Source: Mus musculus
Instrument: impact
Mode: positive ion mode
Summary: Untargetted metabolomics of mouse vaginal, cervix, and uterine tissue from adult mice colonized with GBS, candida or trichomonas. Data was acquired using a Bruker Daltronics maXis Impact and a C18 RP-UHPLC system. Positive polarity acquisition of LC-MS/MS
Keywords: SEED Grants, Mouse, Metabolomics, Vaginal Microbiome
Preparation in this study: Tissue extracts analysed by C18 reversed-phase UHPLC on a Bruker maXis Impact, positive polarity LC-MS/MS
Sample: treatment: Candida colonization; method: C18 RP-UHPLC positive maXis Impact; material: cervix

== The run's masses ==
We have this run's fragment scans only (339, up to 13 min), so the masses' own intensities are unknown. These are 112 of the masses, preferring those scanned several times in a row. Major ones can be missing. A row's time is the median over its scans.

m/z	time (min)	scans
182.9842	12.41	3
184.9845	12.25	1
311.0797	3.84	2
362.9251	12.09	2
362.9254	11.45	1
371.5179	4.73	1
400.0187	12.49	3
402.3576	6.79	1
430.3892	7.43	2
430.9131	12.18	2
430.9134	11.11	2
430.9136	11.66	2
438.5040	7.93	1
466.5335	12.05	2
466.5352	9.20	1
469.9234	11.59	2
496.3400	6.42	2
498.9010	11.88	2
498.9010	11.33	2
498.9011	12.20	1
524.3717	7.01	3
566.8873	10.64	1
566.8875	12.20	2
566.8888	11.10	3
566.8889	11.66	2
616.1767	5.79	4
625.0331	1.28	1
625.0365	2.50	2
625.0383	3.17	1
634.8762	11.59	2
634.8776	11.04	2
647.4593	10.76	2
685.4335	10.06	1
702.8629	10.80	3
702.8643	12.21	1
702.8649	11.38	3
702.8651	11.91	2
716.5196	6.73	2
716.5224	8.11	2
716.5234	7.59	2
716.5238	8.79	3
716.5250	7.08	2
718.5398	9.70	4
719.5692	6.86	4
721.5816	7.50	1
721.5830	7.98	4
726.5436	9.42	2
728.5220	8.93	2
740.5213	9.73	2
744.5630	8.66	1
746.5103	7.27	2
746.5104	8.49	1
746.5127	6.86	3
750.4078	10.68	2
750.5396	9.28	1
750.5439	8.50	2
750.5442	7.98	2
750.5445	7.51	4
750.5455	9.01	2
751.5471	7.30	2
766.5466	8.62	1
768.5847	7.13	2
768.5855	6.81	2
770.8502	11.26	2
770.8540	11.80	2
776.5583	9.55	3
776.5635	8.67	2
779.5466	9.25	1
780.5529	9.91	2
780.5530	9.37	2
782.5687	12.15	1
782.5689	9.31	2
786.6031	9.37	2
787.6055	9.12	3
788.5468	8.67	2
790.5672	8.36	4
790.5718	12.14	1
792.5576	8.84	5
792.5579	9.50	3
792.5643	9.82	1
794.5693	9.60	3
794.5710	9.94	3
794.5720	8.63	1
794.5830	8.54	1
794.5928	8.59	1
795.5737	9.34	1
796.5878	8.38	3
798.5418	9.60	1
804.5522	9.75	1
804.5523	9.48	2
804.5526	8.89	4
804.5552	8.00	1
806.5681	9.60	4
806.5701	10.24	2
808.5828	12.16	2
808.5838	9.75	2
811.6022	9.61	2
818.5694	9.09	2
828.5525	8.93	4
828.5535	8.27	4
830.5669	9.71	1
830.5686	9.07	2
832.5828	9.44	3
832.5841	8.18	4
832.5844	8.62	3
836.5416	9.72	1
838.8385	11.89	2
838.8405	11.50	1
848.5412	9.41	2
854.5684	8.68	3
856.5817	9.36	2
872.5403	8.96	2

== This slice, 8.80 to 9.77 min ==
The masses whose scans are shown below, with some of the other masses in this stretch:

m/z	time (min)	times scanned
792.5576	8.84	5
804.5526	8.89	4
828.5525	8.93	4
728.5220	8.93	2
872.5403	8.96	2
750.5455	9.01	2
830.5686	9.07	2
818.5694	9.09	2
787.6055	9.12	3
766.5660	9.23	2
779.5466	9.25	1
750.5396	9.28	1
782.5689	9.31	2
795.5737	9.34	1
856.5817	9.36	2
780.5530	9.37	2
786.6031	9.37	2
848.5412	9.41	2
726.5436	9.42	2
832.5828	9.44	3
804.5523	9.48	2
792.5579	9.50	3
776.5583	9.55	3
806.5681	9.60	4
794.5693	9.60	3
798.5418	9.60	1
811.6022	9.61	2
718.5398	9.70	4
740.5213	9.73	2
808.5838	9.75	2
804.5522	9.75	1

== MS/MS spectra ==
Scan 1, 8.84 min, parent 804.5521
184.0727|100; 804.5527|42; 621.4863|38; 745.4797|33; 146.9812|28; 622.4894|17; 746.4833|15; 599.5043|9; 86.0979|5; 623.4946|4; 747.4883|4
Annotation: The ion is C44H80NNaO8P+. Likely class: Glycerophospholipids.
Assigned peaks:
- 804.5527: precursor
- 745.4797: C41H71NaO8P+ (C3H9N lost)

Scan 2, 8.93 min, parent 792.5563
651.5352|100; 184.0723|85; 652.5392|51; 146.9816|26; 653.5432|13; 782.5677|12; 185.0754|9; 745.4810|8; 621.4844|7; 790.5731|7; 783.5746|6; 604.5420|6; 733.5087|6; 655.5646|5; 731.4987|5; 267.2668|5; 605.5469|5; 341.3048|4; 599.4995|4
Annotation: The ion is C45H79NO8P+. Likely class: Glycerophospholipids. A better scan would help confirm this.
Assigned peaks:
- 731.4987: C43H72O7P+ (C2H7NO lost)
- 655.5646: C43H75O4+ (C2H4NO4P lost)
- 651.5352: C43H71O4+ (C2H8NO4P lost)
- 341.3048: C21H41O3+
- 267.2668: C18H35O+

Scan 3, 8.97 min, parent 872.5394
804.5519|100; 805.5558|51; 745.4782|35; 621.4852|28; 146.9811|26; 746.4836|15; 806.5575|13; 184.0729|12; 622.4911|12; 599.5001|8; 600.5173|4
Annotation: Ion formula probably C47H80NNaO10P+. Another ion of the same compound would help confirm this.

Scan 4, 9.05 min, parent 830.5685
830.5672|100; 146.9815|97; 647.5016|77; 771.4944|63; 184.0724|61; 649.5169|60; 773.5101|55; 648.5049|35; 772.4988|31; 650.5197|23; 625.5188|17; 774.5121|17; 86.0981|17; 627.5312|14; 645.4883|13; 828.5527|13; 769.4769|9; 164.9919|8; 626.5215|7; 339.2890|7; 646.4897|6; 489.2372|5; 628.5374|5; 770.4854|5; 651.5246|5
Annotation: Lipid PC 38:5 (C46H82NO8P, [M+Na]+); chains and positions are not fixed.
Assigned peaks:
- 830.5672: precursor
- 773.5101: C43H75NaO8P+ (C3H7N lost)
- 771.4944: C43H73NaO8P+ (C3H9N lost)
- 489.2372: C25H39NaO6P+
- 164.9919: C2H7NaO5P+

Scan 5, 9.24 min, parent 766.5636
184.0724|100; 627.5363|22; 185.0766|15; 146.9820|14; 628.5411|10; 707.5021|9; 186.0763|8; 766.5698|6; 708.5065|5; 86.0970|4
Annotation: Likely formula C40H80NO10P ([M+H]+, ion C40H81NO10P+). Likely class: Glycerophospholipids.
Assigned peaks:
- 86.0970: C5H12N+

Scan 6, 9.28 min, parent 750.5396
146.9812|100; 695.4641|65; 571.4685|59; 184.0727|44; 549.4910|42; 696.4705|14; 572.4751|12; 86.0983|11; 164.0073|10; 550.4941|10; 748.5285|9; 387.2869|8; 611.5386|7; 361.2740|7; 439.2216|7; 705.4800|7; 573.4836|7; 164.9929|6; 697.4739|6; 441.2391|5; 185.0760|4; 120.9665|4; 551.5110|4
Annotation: Ion formula probably C43H77NO7P+. A better scan would help confirm this.

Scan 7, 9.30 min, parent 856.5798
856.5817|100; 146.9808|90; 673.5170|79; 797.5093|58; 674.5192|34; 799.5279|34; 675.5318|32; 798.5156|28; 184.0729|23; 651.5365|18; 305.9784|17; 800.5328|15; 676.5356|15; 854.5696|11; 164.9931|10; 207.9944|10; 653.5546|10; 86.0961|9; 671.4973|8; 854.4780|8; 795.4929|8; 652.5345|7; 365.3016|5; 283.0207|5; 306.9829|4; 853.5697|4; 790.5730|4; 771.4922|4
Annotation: The ion is C48H84NNaO8P+. Likely class: Glycerophospholipids.
Assigned peaks:
- 856.5817: precursor
- 799.5279: C45H77NaO8P+ (C3H7N lost)
- 797.5093: C45H75NaO8P+ (C3H9N lost)
- 771.4922: C43H73NaO8P+ (C5H11N lost)
- 365.3016: C21H42NaO3+
- 164.9931: C2H7NaO5P+
- 86.0961: C5H12N+

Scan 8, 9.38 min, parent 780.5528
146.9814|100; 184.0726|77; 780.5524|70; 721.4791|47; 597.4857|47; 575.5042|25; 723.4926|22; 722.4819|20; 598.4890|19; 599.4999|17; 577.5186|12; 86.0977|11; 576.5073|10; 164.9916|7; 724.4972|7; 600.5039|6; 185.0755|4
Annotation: The ion is C42H80NNaO8P+. Likely class: Glycerophospholipids.
Assigned peaks:
- 780.5524: precursor
- 723.4926: C39H73NaO8P+ (C3H7N lost)
- 721.4791: C39H71NaO8P+ (C3H9N lost)
- 164.9916: C2H7NaO5P+

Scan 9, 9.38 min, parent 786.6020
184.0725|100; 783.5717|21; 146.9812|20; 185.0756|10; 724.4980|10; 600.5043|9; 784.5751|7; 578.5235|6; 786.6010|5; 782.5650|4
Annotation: The ion is C44H85NO8P+. Likely class: Glycerophospholipids.

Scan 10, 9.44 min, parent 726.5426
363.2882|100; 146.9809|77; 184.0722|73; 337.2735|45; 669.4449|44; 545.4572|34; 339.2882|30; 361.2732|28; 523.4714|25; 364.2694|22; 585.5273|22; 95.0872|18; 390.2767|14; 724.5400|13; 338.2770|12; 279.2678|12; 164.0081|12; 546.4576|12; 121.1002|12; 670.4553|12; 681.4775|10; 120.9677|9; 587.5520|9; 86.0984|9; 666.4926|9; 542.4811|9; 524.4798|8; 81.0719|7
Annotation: The ion is C41H77NO7P+. Likely class: Glycerophospholipids.
Assigned peaks:
- 585.5273: C39H69O3+ (C2H8NO4P lost)
- 545.4572: C35H61O4+ (C6H16NO3P lost)
- 523.4714: C33H63O4+
- 390.2767: C20H41NO4P+
- 363.2882: C23H39O3+
- 361.2732: C23H37O3+
- 339.2882: C21H39O3+
- 337.2735: C21H37O3+
- 279.2678: C19H35O+
- 120.9677: C2H2O4P+

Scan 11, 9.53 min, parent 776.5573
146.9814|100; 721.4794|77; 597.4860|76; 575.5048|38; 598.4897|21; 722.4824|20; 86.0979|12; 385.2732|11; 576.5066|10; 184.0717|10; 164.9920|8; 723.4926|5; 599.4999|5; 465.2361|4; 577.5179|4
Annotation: Ion formula probably C45H79NO7P+. Another ion of the same compound would help confirm this. Much of the strong signal is not assigned to this ion.

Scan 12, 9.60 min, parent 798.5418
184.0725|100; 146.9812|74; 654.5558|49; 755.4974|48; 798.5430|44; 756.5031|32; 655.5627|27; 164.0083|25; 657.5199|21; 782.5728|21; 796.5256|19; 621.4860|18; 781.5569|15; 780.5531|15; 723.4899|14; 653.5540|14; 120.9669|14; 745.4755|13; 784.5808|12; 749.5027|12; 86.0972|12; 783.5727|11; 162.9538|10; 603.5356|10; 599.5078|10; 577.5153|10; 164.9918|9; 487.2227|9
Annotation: Neutral losses: C2H8NO4P to 657.5199.

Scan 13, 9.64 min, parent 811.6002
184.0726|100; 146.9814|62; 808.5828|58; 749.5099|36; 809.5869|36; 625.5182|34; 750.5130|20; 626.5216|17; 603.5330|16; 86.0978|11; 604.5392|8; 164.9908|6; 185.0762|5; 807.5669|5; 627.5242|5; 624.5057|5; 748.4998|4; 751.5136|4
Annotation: Ion formula probably C46H85NO8P+. What was isolated is the M+1 isotope of that ion.

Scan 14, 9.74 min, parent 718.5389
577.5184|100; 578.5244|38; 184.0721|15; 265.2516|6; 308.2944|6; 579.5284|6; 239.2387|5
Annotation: The ion is C39H77NO8P+. Likely class: Glycerophospholipids.
Assigned peaks:
- 577.5184: C37H69O4+ (C2H8NO4P lost)
- 308.2944: C20H38NO+
- 265.2516: C18H33O+
- 239.2387: C16H31O+

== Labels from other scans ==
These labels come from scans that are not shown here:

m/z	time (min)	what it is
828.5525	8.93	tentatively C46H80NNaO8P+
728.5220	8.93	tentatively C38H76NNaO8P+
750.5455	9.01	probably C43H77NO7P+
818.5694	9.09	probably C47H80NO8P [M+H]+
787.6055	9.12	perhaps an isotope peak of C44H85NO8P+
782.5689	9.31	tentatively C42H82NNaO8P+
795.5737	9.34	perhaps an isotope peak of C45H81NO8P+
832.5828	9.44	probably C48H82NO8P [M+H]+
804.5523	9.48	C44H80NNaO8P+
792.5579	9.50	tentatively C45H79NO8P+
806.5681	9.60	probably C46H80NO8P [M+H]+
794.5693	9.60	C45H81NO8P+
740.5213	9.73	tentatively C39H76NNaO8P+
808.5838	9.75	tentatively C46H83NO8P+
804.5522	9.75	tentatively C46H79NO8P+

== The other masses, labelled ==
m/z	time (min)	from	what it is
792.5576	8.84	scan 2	probably C45H79NO8P+
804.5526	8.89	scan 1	C44H80NNaO8P+
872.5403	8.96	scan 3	tentatively C47H80NNaO10P+
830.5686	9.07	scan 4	PC 38:5, C46H82NO8P [M+Na]+
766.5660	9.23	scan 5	probably C40H80NO10P [M+H]+
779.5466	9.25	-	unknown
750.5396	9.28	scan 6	tentatively C43H77NO7P+
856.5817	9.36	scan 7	C48H84NNaO8P+
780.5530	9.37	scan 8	C42H80NNaO8P+
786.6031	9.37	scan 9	C44H85NO8P+
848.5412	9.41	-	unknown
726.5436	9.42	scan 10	C41H77NO7P+
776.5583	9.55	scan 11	tentatively C45H79NO7P+ (the spectrum may be mixed)
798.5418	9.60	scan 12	unknown
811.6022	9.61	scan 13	perhaps an isotope peak of C46H85NO8P+
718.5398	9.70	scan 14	C39H77NO8P+